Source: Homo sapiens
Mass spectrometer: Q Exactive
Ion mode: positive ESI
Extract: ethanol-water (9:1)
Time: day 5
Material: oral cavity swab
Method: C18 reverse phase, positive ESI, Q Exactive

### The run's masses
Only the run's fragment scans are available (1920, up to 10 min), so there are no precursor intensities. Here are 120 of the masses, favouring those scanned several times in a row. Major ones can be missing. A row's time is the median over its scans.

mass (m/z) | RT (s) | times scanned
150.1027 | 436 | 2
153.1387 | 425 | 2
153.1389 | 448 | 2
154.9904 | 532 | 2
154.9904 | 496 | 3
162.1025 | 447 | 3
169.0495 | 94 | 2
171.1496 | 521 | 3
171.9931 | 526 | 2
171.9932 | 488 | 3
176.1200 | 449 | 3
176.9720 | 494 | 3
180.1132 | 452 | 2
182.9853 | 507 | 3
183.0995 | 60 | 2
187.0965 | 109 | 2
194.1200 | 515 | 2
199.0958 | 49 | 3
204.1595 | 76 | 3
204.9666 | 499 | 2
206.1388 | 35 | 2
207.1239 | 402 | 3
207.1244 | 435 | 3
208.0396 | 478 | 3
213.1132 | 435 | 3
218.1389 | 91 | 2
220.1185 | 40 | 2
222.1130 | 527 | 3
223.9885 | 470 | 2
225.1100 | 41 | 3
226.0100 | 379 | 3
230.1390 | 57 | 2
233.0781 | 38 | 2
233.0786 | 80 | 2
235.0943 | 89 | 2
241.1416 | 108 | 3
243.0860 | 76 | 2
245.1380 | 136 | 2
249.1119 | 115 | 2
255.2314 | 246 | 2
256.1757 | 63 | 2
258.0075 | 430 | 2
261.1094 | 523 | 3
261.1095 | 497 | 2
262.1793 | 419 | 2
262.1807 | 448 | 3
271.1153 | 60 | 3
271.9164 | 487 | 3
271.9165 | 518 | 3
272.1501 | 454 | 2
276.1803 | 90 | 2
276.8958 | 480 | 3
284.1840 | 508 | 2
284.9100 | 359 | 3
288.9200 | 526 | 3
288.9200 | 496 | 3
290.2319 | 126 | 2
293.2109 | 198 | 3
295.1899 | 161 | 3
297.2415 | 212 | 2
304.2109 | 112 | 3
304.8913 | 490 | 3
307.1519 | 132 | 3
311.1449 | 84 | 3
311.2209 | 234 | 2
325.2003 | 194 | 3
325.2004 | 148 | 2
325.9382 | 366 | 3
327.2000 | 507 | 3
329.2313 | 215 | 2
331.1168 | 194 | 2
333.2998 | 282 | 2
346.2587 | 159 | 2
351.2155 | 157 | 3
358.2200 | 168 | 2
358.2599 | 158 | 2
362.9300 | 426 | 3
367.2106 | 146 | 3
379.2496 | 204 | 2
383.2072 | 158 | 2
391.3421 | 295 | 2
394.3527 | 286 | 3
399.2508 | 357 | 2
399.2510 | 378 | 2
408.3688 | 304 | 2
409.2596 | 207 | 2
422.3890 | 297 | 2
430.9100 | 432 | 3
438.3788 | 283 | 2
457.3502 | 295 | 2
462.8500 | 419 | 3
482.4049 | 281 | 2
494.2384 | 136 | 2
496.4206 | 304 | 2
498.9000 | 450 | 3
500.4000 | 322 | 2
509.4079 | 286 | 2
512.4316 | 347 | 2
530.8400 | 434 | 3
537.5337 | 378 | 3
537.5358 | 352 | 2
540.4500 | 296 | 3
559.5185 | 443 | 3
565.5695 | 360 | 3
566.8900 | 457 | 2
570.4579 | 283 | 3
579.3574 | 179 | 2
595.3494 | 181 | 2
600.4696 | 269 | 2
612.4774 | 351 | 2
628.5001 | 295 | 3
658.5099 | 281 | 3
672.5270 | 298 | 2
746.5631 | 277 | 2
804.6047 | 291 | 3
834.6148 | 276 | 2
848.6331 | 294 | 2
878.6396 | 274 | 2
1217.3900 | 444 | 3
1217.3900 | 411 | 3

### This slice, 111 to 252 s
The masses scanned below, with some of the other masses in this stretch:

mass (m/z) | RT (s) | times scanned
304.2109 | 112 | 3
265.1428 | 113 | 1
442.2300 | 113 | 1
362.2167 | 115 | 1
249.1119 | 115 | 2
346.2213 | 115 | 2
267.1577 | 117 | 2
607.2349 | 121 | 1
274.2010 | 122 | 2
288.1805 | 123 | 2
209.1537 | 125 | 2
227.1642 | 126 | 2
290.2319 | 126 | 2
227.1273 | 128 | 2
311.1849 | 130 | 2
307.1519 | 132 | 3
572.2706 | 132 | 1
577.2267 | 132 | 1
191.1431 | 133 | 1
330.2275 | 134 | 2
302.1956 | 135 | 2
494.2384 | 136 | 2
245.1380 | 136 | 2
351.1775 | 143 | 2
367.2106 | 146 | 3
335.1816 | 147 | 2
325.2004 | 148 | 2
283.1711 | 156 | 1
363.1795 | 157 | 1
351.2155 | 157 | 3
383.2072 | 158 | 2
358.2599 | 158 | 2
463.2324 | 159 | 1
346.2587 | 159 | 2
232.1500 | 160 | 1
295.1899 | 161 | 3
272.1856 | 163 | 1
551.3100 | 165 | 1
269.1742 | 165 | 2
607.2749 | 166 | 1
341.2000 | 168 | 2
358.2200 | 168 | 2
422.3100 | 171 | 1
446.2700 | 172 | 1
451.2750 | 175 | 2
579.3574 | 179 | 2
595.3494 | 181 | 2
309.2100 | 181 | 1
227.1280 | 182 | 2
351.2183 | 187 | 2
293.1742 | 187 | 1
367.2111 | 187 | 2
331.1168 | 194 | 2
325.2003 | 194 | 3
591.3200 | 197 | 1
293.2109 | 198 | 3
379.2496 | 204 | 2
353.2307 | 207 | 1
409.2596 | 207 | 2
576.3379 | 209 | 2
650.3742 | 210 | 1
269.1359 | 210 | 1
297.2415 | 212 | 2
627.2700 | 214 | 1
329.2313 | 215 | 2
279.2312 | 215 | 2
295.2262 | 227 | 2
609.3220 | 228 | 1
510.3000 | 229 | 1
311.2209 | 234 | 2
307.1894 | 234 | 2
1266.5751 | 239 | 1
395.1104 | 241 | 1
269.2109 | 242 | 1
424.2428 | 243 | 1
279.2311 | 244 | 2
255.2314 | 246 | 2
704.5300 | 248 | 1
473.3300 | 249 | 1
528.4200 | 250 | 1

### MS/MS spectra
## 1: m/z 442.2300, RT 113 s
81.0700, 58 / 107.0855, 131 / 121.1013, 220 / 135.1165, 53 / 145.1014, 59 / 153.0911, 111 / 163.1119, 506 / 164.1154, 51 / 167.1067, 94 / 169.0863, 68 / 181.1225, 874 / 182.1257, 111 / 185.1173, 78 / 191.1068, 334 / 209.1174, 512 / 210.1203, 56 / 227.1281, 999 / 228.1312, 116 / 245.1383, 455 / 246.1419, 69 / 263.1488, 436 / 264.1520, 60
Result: Ion C18H36NO11+, likely [M+NH4]+ of C18H32O11; structure open. Estimated probability 0.99.
Fragment ions: m/z 263.1488 C12H23O6+; m/z 245.1383 C12H21O5+; m/z 227.1281 C12H19O4+; m/z 209.1174 C12H17O3+; m/z 191.1068 C12H15O2+; m/z 185.1173 C10H17O3+; m/z 181.1225 C11H17O2+; m/z 169.0863 C9H13O3+; m/z 167.1067 C10H15O2+; m/z 163.1119 C11H15O+; m/z 153.0911 C9H13O2+; m/z 145.1014 C11H13+; m/z 135.1165 C10H15+; m/z 121.1013 C9H13+; m/z 107.0855 C8H11+; m/z 81.0700 C6H9+

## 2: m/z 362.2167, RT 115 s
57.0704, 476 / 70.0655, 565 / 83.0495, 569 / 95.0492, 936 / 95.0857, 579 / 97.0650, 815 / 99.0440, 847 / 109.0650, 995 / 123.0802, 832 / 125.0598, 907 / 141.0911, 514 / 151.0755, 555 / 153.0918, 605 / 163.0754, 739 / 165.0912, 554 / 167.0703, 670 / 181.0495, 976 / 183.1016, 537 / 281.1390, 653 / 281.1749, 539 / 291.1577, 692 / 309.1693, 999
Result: Composition C17H32NO7+; not identified further. Estimated probability 0.95.
Fragment ions: m/z 309.1693 C17H25O5+; m/z 291.1577 C17H23O4+; m/z 281.1749 C16H25O4+; m/z 281.1390 C15H21O5+; m/z 183.1016 C10H15O3+; m/z 181.0495 C9H9O4+; m/z 167.0703 C9H11O3+; m/z 165.0912 C10H13O2+; m/z 163.0754 C10H11O2+; m/z 153.0918 C9H13O2+; m/z 151.0755 C9H11O2+; m/z 141.0911 C8H13O2+; m/z 125.0598 C7H9O2+; m/z 123.0802 C8H11O+; m/z 109.0650 C7H9O+; m/z 99.0440 C5H7O2+; m/z 97.0650 C6H9O+; m/z 95.0857 C7H11+; m/z 95.0492 C6H7O+; m/z 83.0495 C5H7O+; m/z 57.0704 C4H9+

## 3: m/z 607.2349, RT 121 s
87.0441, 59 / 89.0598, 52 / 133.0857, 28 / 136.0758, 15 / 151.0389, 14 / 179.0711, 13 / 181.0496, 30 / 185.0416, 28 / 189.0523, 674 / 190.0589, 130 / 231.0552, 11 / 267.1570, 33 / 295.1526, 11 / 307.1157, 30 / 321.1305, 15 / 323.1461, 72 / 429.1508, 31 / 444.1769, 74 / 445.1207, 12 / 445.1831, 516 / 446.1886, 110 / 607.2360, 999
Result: Ion C28H40NaO13+, likely [M+Na]+ of C28H40O13; structure open. Estimated probability 0.93. Likely class: Lignan glycosides.
Fragment ions: m/z 607.2360 precursor; m/z 445.1831 C22H30NaO8+; m/z 429.1508 C21H26NaO8+; m/z 323.1461 C15H24NaO6+; m/z 267.1570 C13H24NaO4+; m/z 189.0523 C9H10NaO3+; m/z 185.0416 C6H10NaO5+; m/z 181.0496 C9H9O4+; m/z 133.0857 C6H13O3+; m/z 89.0598 C4H9O2+; m/z 87.0441 C4H7O2+
Possible structures for C28H40O13 [M+Na]+ (probability): COc1cc(CC(CO)C(CO)Cc2cc(OC)c(OC3OC(CO)C(O)C(O)C3O)c(OC)c2)cc(OC)c1O: 0.45; COCC(Cc1cc(OC)c(O)c(OC)c1)C(COC1OC(CO)C(O)C(O)C1O)Cc1cc(O)c(O)c(OC)c1: 0.04; COc1cc(CC(CO)C(COC2OC(CO)C(O)C(O)C2O)Cc2cc(OC)c(O)c(OC)c2)cc(OC)c1O: 0.03; other: 0.48

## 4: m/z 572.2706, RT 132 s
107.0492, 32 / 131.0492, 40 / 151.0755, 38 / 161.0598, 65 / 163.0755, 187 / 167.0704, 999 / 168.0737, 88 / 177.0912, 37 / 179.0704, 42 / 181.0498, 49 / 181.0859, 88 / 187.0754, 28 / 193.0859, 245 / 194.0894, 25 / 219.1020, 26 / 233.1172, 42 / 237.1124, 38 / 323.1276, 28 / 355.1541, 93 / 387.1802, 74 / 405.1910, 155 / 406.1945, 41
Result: Tentatively Ssioriside, COc1cc(CC(CO)C(COC2OCC(O)C(O)C2O)Cc2cc(OC)c(O)c(OC)c2)cc(OC)c1O or a related isomer (C27H38O12, [M+NH4]+). Estimated probability 0.69. Likely class: Lignan glycosides.
Fragment ions: m/z 405.1910 C22H29O7+; m/z 233.1172 C14H17O3+; m/z 193.0859 C11H13O3+; m/z 181.0859 C10H13O3+; m/z 181.0498 C9H9O4+; m/z 179.0704 C10H11O3+; m/z 167.0704 C9H11O3+; m/z 163.0755 C10H11O2+; m/z 161.0598 C10H9O2+

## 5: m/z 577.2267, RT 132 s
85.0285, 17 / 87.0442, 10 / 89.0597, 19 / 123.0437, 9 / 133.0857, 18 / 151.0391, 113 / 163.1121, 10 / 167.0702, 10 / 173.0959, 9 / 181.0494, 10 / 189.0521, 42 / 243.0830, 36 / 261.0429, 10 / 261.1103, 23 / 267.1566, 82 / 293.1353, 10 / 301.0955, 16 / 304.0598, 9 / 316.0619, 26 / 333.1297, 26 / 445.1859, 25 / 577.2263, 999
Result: Appears at about the same time as scan 4, and together they fit one molecule, C27H38O12, as [M+NH4]+ there and [M+Na]+ here. So this ion is probably C27H38NaO12+.
Fragment ions: m/z 577.2263 precursor; m/z 333.1297 C16H22NaO6+; m/z 293.1353 C14H22NaO5+; m/z 267.1566 C13H24NaO4+; m/z 243.0830 C9H16NaO6+; m/z 189.0521 C9H10NaO3+; m/z 181.0494 C9H9O4+; m/z 173.0959 C12H13O+; m/z 167.0702 C9H11O3+; m/z 163.1121 C11H15O+; m/z 151.0391 C8H7O3+; m/z 133.0857 C6H13O3+; m/z 123.0437 C7H7O2+; m/z 89.0597 C4H9O2+; m/z 87.0442 C4H7O2+; m/z 85.0285 C4H5O2+
Possible structures for C27H38O12 [M+Na]+ (probability): Ssioriside, COc1cc(CC(CO)C(COC2OCC(O)C(O)C2O)Cc2cc(OC)c(O)c(OC)c2)cc(OC)c1O: 0.33; other: 0.67

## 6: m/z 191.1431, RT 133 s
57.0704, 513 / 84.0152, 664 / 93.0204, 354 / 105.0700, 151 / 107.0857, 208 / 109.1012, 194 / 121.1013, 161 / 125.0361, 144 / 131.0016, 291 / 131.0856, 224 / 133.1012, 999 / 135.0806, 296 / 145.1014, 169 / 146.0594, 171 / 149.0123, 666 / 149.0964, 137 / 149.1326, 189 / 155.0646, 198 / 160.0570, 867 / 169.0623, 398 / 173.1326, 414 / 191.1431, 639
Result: Composition C13H19O+; not identified further.

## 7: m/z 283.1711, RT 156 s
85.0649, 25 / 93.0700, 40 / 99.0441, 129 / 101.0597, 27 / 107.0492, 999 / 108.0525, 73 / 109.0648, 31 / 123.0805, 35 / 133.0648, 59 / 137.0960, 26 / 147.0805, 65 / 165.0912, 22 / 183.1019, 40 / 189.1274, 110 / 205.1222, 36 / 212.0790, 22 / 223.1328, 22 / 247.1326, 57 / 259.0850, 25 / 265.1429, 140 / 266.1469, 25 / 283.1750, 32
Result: Composition C19H23O2+; not identified further. Estimated probability 1.00.
Fragment ions: m/z 189.1274 C13H17O+; m/z 147.0805 C10H11O+; m/z 133.0648 C9H9O+; m/z 107.0492 C7H7O+; m/z 99.0441 C5H7O2+; m/z 93.0700 C7H9+
Possible structures for C19H24O3 [M+H-H2O]+ (probability): Centrolobol, Oc1ccc(CCCCC(O)CCc2ccc(O)cc2)cc1: 0.10; other: 0.90

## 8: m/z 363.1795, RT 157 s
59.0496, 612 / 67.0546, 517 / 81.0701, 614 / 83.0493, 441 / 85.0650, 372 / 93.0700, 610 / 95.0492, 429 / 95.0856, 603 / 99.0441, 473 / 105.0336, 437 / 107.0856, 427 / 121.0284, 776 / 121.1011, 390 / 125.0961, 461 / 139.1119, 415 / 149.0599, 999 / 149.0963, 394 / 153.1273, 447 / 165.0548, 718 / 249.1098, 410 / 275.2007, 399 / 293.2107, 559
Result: Ion C20H27O6+, likely [M+H]+ of C20H26O6; structure open. Estimated probability 0.76.
Fragment ions: m/z 275.2007 C18H27O2+; m/z 165.0548 C9H9O3+; m/z 153.1273 C10H17O+; m/z 149.0963 C10H13O+; m/z 149.0599 C9H9O2+; m/z 139.1119 C9H15O+; m/z 125.0961 C8H13O+; m/z 121.1011 C9H13+; m/z 121.0284 C7H5O2+; m/z 107.0856 C8H11+; m/z 105.0336 C7H5O+; m/z 99.0441 C5H7O2+; m/z 95.0856 C7H11+; m/z 95.0492 C6H7O+; m/z 93.0700 C7H9+; m/z 85.0650 C5H9O+; m/z 83.0493 C5H7O+; m/z 81.0701 C6H9+; m/z 67.0546 C5H7+; m/z 59.0496 C3H7O+

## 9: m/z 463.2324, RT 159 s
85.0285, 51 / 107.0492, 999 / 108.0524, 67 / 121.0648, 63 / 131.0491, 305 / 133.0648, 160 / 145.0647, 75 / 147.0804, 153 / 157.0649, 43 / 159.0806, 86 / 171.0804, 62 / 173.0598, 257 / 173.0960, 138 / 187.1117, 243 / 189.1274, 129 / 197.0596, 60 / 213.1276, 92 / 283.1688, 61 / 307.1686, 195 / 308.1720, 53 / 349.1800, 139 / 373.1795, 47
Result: [M+H]+, C25H34O8, OCC1OC(OC(CCCCc2ccc(O)cc2)CCc2ccc(O)cc2)C(O)C(O)C1O, 2-[1,7-bis(4-hydroxyphenyl)heptan-3-yloxy]-6-(hydroxymethyl)oxane-3,4,5-triol [level 2] Stereochemistry is not determined. Class: Diarylheptanoids.
Fragment ions: m/z 373.1795 C25H25O3+; m/z 349.1800 C23H25O3+; m/z 283.1688 C19H23O2+; m/z 213.1276 C15H17O+; m/z 197.0596 C13H9O2+; m/z 189.1274 C13H17O+; m/z 187.1117 C13H15O+; m/z 173.0960 C12H13O+; m/z 173.0598 C11H9O2+; m/z 171.0804 C12H11O+; m/z 159.0806 C11H11O+; m/z 157.0649 C11H9O+; m/z 147.0804 C10H11O+; m/z 145.0647 C10H9O+; m/z 133.0648 C9H9O+; m/z 131.0491 C9H7O+; m/z 121.0648 C8H9O+; m/z 107.0492 C7H7O+; m/z 85.0285 C4H5O2+

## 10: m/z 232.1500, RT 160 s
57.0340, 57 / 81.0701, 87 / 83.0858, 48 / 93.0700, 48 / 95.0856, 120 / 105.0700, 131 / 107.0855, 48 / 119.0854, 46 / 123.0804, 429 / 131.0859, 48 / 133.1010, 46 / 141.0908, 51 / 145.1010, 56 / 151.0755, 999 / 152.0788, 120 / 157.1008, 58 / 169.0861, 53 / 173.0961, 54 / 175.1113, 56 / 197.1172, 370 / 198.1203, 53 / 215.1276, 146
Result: By mass alone: 81.0701 C6H9+, 57.0340 C3H5O+. No formula scored well. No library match.

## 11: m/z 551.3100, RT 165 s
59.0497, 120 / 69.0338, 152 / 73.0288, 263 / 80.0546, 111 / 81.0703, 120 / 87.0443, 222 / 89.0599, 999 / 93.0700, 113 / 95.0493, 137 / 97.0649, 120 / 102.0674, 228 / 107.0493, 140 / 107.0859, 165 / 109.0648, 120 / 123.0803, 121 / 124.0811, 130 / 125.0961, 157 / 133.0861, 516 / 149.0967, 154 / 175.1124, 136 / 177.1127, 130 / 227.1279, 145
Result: By mass alone: 107.0859 C8H11+, 93.0700 C7H9+, 89.0599 C4H9O2+, 87.0443 C4H7O2+, 81.0703 C6H9+, 73.0288 C3H5O2+, 59.0497 C3H7O+. No formula scored well. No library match.

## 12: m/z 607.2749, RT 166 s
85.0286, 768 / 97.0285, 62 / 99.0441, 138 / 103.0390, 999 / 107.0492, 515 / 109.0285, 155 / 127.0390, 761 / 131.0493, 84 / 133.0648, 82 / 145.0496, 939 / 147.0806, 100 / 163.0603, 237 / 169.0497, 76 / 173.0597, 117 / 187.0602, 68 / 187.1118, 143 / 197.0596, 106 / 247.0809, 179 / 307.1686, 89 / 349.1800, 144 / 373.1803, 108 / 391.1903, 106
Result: Ion C31H43O12+, likely [M+H]+ of C31H42O12; structure open. Estimated probability 0.90.
Fragment ions: m/z 349.1800 C23H25O3+; m/z 307.1686 C21H23O2+; m/z 247.0809 C10H15O7+; m/z 197.0596 C13H9O2+; m/z 187.1118 C13H15O+; m/z 187.0602 C8H11O5+; m/z 173.0597 C11H9O2+; m/z 169.0497 C8H9O4+; m/z 163.0603 C6H11O5+; m/z 147.0806 C10H11O+; m/z 145.0496 C6H9O4+; m/z 133.0648 C9H9O+; m/z 131.0493 C9H7O+; m/z 127.0390 C6H7O3+; m/z 109.0285 C6H5O2+; m/z 107.0492 C7H7O+; m/z 103.0390 C4H7O3+; m/z 99.0441 C5H7O2+; m/z 97.0285 C5H5O2+; m/z 85.0286 C4H5O2+
Possible structures for C31H42O12 [M+H]+ (probability): CC(O)(CC(=O)O)CC(=O)OCC1OC(OC(CCCCc2ccc(O)cc2)CCc2ccc(O)cc2)C(O)C(O)C1O (in silico): 0.13; other: 0.87

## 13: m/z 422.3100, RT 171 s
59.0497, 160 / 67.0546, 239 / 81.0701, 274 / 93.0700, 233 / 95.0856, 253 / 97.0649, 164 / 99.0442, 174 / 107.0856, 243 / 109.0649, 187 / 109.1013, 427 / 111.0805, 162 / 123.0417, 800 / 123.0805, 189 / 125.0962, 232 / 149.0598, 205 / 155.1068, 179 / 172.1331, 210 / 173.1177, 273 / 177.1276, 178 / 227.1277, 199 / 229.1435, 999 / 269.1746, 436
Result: Composition C21H44NO7+; not identified further. Estimated probability 0.97.
Fragment ions: m/z 229.1435 C12H21O4+; m/z 227.1277 C12H19O4+; m/z 177.1276 C12H17O+; m/z 173.1177 C9H17O3+; m/z 172.1331 C9H18NO2+; m/z 155.1068 C9H15O2+; m/z 149.0598 C9H9O2+; m/z 125.0962 C8H13O+; m/z 123.0805 C8H11O+; m/z 111.0805 C7H11O+; m/z 109.1013 C8H13+; m/z 109.0649 C7H9O+; m/z 107.0856 C8H11+; m/z 99.0442 C5H7O2+; m/z 97.0649 C6H9O+; m/z 95.0856 C7H11+; m/z 93.0700 C7H9+; m/z 81.0701 C6H9+; m/z 67.0546 C5H7+; m/z 59.0497 C3H7O+

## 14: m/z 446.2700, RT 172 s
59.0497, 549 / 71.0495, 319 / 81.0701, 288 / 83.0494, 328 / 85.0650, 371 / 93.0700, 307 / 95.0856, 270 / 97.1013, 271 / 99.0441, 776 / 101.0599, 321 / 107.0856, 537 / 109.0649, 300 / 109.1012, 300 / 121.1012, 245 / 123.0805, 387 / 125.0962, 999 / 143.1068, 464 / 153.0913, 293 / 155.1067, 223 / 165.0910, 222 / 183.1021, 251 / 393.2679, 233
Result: Ion C22H40NO8+, likely [M+NH4]+ of C22H36O8; structure open. Estimated probability 0.91.
Fragment ions: m/z 183.1021 C10H15O3+; m/z 165.0910 C10H13O2+; m/z 155.1067 C9H15O2+; m/z 153.0913 C9H13O2+; m/z 143.1068 C8H15O2+; m/z 125.0962 C8H13O+; m/z 123.0805 C8H11O+; m/z 121.1012 C9H13+; m/z 109.1012 C8H13+; m/z 109.0649 C7H9O+; m/z 107.0856 C8H11+; m/z 101.0599 C5H9O2+; m/z 99.0441 C5H7O2+; m/z 97.1013 C7H13+; m/z 95.0856 C7H11+; m/z 93.0700 C7H9+; m/z 85.0650 C5H9O+; m/z 83.0494 C5H7O+; m/z 81.0701 C6H9+; m/z 71.0495 C4H7O+; m/z 59.0497 C3H7O+
Possible structures for C22H36O8 [M+NH4]+ (probability): CC1(C)OCC(C2OC(C)(C)OC2C=CC2OC(C)(C)OC2C2COC(C)(C)O2)O1: 0.11; CCOC(=O)CC1OC2CC3OC4COC(C)(C)OC4CCC3OC2(C)CC1(C)O: 0.03; other: 0.86

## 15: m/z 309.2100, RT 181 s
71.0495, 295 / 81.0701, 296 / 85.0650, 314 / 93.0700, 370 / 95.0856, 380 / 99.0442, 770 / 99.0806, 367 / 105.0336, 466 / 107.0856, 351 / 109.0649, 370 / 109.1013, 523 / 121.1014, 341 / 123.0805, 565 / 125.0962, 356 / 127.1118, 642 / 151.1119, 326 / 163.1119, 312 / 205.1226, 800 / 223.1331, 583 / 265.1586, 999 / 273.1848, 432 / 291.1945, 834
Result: By mass alone: 121.1014 C9H13+, 109.1013 C8H13+, 107.0856 C8H11+, 95.0856 C7H11+, 93.0700 C7H9+, 81.0701 C6H9+. No formula scored well. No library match.

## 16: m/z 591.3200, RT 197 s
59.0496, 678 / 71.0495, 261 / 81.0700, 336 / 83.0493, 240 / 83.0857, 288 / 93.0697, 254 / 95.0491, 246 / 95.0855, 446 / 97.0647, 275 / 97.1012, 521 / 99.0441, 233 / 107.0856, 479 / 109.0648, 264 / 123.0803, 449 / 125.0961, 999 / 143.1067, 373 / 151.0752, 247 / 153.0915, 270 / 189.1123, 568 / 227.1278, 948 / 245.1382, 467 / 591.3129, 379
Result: By mass alone: 107.0856 C8H11+, 97.1012 C7H13+, 95.0855 C7H11+, 93.0697 C7H9+, 83.0857 C6H11+, 81.0700 C6H9+, 59.0496 C3H7O+. Formula candidates: C25H51O15+ 0.38. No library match.

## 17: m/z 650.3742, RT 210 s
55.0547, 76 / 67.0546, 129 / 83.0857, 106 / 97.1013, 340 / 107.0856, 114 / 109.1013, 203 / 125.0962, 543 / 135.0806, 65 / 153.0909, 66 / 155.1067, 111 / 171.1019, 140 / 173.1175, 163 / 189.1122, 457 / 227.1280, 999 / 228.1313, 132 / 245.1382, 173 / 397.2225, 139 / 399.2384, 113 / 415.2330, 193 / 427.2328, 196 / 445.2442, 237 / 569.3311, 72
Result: Ion formula probably C31H56NO13+.
Fragment ions: m/z 569.3311 C30H49O10+; m/z 445.2442 C22H37O9+; m/z 427.2328 C22H35O8+; m/z 415.2330 C21H35O8+; m/z 399.2384 C21H35O7+; m/z 397.2225 C21H33O7+; m/z 245.1382 C12H21O5+; m/z 227.1280 C12H19O4+; m/z 189.1122 C9H17O4+; m/z 173.1175 C9H17O3+; m/z 171.1019 C9H15O3+; m/z 155.1067 C9H15O2+; m/z 153.0909 C9H13O2+; m/z 135.0806 C9H11O+; m/z 125.0962 C8H13O+; m/z 109.1013 C8H13+; m/z 107.0856 C8H11+; m/z 97.1013 C7H13+; m/z 83.0857 C6H11+; m/z 67.0546 C5H7+; m/z 55.0547 C4H7+

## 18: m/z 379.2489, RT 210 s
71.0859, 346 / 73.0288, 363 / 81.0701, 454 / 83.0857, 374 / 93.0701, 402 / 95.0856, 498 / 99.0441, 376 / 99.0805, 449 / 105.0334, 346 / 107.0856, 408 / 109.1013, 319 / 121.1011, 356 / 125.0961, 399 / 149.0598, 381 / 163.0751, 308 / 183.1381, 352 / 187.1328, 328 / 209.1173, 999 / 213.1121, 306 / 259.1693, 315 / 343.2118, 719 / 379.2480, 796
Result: Ion formula probably C22H35O5+. Estimated probability 0.59.
Fragment ions: m/z 379.2480 precursor; m/z 259.1693 C17H23O2+; m/z 213.1121 C11H17O4+; m/z 209.1173 C12H17O3+; m/z 187.1328 C10H19O3+; m/z 183.1381 C11H19O2+; m/z 163.0751 C10H11O2+; m/z 149.0598 C9H9O2+; m/z 125.0961 C8H13O+; m/z 121.1011 C9H13+; m/z 109.1013 C8H13+; m/z 107.0856 C8H11+; m/z 105.0334 C7H5O+; m/z 99.0805 C6H11O+; m/z 99.0441 C5H7O2+; m/z 95.0856 C7H11+; m/z 93.0701 C7H9+; m/z 83.0857 C6H11+; m/z 81.0701 C6H9+; m/z 73.0288 C3H5O2+; m/z 71.0859 C5H11+
Possible structures for C22H34O5 [M+H]+ (probability): 1,9-dideoxyforskolin, C=CC1(C)CC(=O)C2C3(C)CCCC(C)(C)C3C(O)C(OC(C)=O)C2(C)O1: 0.19; CC=C(C)C(O)C(C)C=CC=C(C)CCC(O)CC1=C(C)C(=O)C(C)(O)O1: 0.04; CC(=O)OC1CCC(=CC=O)COC1(C)CCCC(C)C(=O)CC=C(C)C: 0.03; other: 0.74

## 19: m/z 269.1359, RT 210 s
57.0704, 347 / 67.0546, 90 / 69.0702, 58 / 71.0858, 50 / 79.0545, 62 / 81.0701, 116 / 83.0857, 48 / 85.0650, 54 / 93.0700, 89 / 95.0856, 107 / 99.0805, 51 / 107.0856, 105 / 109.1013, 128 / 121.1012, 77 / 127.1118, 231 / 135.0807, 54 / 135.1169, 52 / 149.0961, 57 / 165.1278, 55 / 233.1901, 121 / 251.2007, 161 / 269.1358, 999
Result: Ion formula probably C12H22NaO5+. Estimated probability 0.59.
Fragment ions: m/z 269.1358 precursor; m/z 165.1278 C11H17O+; m/z 149.0961 C10H13O+; m/z 135.1169 C10H15+; m/z 135.0807 C9H11O+; m/z 127.1118 C8H15O+; m/z 121.1012 C9H13+; m/z 109.1013 C8H13+; m/z 107.0856 C8H11+; m/z 99.0805 C6H11O+; m/z 95.0856 C7H11+; m/z 93.0700 C7H9+; m/z 85.0650 C5H9O+; m/z 83.0857 C6H11+; m/z 81.0701 C6H9+; m/z 79.0545 C6H7+; m/z 71.0858 C5H11+; m/z 69.0702 C5H9+; m/z 67.0546 C5H7+; m/z 57.0704 C4H9+

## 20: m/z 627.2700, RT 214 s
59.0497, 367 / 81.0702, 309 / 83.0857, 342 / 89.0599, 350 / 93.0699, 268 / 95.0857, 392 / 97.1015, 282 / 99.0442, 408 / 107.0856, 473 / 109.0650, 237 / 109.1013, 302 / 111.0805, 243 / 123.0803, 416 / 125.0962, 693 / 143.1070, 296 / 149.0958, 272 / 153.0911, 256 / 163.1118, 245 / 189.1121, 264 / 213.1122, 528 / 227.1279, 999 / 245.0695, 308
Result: Composition C36H39N2O8+; not identified further. This scan alone may not settle the call. Estimated probability 0.96.
Fragment ions: m/z 245.0695 C16H9N2O+; m/z 227.1279 C12H19O4+; m/z 213.1122 C11H17O4+; m/z 189.1121 C9H17O4+; m/z 163.1118 C11H15O+; m/z 153.0911 C9H13O2+; m/z 149.0958 C10H13O+; m/z 143.1070 C8H15O2+; m/z 125.0962 C8H13O+; m/z 123.0803 C8H11O+; m/z 111.0805 C7H11O+; m/z 109.1013 C8H13+; m/z 109.0650 C7H9O+; m/z 107.0856 C8H11+; m/z 99.0442 C5H7O2+; m/z 97.1015 C7H13+; m/z 95.0857 C7H11+; m/z 93.0699 C7H9+; m/z 83.0857 C6H11+; m/z 81.0702 C6H9+; m/z 59.0497 C3H7O+

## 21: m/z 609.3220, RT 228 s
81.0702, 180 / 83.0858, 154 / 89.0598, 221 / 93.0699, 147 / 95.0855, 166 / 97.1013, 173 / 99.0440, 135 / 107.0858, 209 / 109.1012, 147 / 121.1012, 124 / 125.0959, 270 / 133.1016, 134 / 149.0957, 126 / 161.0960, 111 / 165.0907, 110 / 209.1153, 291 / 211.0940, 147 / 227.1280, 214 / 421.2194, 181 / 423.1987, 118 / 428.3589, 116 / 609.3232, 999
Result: Ion C30H50NaO11+, likely [M+Na]+ of C30H50O11; structure open. This ion alone may not settle the call. Estimated probability 0.92.
Fragment ions: m/z 609.3232 precursor; m/z 227.1280 C12H19O4+; m/z 211.0940 C9H16NaO4+; m/z 209.1153 C10H18NaO3+; m/z 165.0907 C10H13O2+; m/z 161.0960 C11H13O+; m/z 149.0957 C10H13O+; m/z 133.1016 C10H13+; m/z 125.0959 C8H13O+; m/z 121.1012 C9H13+; m/z 109.1012 C8H13+; m/z 107.0858 C8H11+; m/z 99.0440 C5H7O2+; m/z 97.1013 C7H13+; m/z 95.0855 C7H11+; m/z 93.0699 C7H9+; m/z 89.0598 C4H9O2+; m/z 83.0858 C6H11+; m/z 81.0702 C6H9+

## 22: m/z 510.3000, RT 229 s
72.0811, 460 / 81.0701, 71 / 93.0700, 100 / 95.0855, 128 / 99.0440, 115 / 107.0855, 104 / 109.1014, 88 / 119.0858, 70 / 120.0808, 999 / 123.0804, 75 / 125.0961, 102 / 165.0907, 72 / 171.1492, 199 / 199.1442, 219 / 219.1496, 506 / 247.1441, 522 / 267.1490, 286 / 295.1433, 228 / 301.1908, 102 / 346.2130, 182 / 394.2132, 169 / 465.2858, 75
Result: By mass alone: 120.0808 C8H10N+, 119.0858 C9H11+, 109.1014 C8H13+, 107.0855 C8H11+, 95.0855 C7H11+, 93.0700 C7H9+, 81.0701 C6H9+, 72.0811 C4H10N+. No formula scored well. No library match.

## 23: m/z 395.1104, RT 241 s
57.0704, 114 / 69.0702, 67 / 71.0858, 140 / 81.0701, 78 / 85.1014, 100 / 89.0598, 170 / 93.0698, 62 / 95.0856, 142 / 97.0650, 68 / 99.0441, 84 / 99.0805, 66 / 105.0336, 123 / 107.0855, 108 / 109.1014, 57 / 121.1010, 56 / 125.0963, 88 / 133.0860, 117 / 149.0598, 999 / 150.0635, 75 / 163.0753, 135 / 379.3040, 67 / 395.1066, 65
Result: By mass alone: 121.1010 C9H13+, 109.1014 C8H13+, 107.0855 C8H11+, 95.0856 C7H11+, 93.0698 C7H9+, 89.0598 C4H9O2+, 85.1014 C6H13+, 81.0701 C6H9+, 71.0858 C5H11+, 69.0702 C5H9+, 57.0704 C4H9+. Formula candidates: C20H20NaO7+ 0.15; C22H19O7+ 0.13. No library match.

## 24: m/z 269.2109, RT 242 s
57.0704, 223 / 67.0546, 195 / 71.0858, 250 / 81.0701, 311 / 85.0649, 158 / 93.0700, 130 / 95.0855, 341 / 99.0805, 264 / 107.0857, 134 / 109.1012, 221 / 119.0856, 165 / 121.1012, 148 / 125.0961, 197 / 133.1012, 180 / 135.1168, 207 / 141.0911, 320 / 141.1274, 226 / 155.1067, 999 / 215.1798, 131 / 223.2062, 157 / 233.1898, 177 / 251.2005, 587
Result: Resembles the [M+H-H2O]+ spectrum of 8-hydroxy-8-(3-octyloxiran-2-yl)octanoic acid (CCCCCCCCC1OC1C(O)CCCCCCC(=O)O, m/z 297.2424); the precursor differs by -C2H4. That gives C16H29O3+. The link is tentative.
Fragment ions: m/z 251.2005 C16H27O2+; m/z 233.1898 C16H25O+; m/z 223.2062 C15H27O+; m/z 215.1798 C16H23+; m/z 155.1067 C9H15O2+; m/z 141.1274 C9H17O+; m/z 135.1168 C10H15+; m/z 133.1012 C10H13+; m/z 125.0961 C8H13O+; m/z 121.1012 C9H13+; m/z 119.0856 C9H11+; m/z 109.1012 C8H13+; m/z 107.0857 C8H11+; m/z 95.0855 C7H11+; m/z 93.0700 C7H9+; m/z 85.0649 C5H9O+; m/z 81.0701 C6H9+; m/z 71.0858 C5H11+; m/z 67.0546 C5H7+; m/z 57.0704 C4H9+

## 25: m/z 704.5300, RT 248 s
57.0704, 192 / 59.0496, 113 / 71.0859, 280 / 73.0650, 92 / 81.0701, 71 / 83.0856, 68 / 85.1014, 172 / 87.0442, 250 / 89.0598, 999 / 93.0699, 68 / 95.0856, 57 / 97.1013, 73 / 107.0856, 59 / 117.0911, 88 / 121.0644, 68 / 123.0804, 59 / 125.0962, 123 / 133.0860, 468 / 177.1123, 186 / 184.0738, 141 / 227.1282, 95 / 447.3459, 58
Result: By mass alone: 107.0856 C8H11+, 97.1013 C7H13+, 95.0856 C7H11+, 93.0699 C7H9+, 89.0598 C4H9O2+, 87.0442 C4H7O2+, 85.1014 C6H13+, 83.0856 C6H11+, 81.0701 C6H9+, 71.0859 C5H11+, 59.0496 C3H7O+, 57.0704 C4H9+. Formula candidates: C38H74NO10+ 0.31. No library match.

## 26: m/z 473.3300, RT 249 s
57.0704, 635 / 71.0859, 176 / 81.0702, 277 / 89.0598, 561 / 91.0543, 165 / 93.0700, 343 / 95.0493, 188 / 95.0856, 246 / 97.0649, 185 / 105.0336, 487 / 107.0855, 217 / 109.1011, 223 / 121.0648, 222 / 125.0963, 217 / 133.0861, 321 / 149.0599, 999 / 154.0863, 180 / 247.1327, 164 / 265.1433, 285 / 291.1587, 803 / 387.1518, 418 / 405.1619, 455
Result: By mass alone: 109.1011 C8H13+, 107.0855 C8H11+, 95.0856 C7H11+, 93.0700 C7H9+, 91.0543 C7H7+, 89.0598 C4H9O2+, 81.0702 C6H9+, 71.0859 C5H11+, 57.0704 C4H9+. No formula scored well. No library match.

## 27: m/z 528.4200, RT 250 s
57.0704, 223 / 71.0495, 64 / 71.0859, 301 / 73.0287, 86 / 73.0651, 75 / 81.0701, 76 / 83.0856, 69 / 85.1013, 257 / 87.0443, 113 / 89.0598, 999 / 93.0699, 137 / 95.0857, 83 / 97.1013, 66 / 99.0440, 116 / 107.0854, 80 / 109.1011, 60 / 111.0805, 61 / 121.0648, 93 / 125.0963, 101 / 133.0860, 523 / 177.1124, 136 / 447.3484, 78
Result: By mass alone: 109.1011 C8H13+, 107.0854 C8H11+, 97.1013 C7H13+, 95.0857 C7H11+, 93.0699 C7H9+, 89.0598 C4H9O2+, 87.0443 C4H7O2+, 85.1013 C6H13+, 83.0856 C6H11+, 81.0701 C6H9+, 73.0287 C3H5O2+, 71.0859 C5H11+, 57.0704 C4H9+. No formula scored well. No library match.

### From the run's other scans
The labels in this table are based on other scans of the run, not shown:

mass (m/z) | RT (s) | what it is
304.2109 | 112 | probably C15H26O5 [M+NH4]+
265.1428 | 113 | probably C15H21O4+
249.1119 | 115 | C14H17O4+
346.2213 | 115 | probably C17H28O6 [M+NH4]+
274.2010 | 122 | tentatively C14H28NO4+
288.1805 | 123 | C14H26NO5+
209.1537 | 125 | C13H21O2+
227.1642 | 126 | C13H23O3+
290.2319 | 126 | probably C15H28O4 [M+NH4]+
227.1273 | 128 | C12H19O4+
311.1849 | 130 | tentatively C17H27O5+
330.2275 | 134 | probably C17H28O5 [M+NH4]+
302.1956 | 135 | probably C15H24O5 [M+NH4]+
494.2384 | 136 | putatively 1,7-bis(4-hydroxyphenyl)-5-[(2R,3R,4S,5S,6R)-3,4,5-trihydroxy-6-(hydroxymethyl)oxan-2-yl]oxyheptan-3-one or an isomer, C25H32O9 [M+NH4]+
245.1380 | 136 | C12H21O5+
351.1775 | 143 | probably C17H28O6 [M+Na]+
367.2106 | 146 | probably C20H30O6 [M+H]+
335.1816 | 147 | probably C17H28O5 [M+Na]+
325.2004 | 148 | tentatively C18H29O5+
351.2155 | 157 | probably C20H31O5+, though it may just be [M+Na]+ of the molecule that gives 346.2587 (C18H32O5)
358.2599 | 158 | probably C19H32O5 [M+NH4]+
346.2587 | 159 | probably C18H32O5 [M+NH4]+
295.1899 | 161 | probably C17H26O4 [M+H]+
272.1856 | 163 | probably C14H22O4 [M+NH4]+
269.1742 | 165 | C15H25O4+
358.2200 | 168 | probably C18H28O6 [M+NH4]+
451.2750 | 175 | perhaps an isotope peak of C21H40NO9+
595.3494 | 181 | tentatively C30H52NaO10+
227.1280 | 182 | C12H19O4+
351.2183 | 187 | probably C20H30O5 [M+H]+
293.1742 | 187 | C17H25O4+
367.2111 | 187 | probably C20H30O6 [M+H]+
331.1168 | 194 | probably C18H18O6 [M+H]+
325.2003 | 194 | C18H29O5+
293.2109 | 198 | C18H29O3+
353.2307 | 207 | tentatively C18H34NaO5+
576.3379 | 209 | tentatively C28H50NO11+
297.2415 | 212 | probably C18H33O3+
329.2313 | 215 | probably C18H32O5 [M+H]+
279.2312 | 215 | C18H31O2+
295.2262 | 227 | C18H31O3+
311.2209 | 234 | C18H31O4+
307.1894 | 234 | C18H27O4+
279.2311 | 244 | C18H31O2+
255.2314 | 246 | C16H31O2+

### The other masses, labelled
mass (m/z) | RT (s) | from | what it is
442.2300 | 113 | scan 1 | probably C18H32O11 [M+NH4]+
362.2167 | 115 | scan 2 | C17H32NO7+
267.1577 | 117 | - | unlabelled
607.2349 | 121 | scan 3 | probably C28H40O13 [M+Na]+
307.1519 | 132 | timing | probably [M+Na]+ of the molecule that gives 302.1956 (C15H24O5)
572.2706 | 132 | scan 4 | tentatively Ssioriside or an isomer, C27H38O12 [M+NH4]+
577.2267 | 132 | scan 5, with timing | probably [M+Na]+ of the molecule that gives 572.2706 (tentatively Ssioriside or an isomer)
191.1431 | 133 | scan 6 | probably C13H19O+
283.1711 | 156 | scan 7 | C19H23O2+
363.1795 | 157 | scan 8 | probably C20H26O6 [M+H]+
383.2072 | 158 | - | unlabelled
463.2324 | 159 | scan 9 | putatively 2-[1,7-bis(4-hydroxyphenyl)heptan-3-yloxy]-6-(hydroxymethyl)oxane-3,4,5-triol or an isomer, C25H34O8 [M+H]+
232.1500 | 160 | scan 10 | unlabelled
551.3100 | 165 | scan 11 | unlabelled
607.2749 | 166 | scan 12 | probably C31H42O12 [M+H]+
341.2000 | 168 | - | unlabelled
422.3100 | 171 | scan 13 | C21H44NO7+
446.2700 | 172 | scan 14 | probably C22H36O8 [M+NH4]+
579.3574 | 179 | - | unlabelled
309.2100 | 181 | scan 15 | unlabelled
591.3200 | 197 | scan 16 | unlabelled
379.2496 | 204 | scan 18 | tentatively C22H35O5+
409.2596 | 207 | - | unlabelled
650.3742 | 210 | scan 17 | tentatively C31H56NO13+
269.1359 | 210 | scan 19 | tentatively C12H22NaO5+
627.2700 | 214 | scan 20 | probably C36H39N2O8+
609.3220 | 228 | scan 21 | probably C30H50O11 [M+Na]+
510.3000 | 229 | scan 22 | unlabelled
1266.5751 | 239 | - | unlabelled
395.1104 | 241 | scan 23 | unlabelled
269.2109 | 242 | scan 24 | C16H29O3+
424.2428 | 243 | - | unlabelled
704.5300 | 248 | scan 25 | unlabelled
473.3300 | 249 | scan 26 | unlabelled
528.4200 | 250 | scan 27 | unlabelled

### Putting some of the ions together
- At 132 s, 2 masses probably come from one molecule, tentatively Ssioriside or an isomer (C27H38O12): 572.2706 [M+NH4]+ and 577.2267 [M+Na]+.
- At 135 s, 2 masses probably come from one molecule, C15H24O5: 302.1956 [M+NH4]+ and 307.1519 [M+Na]+.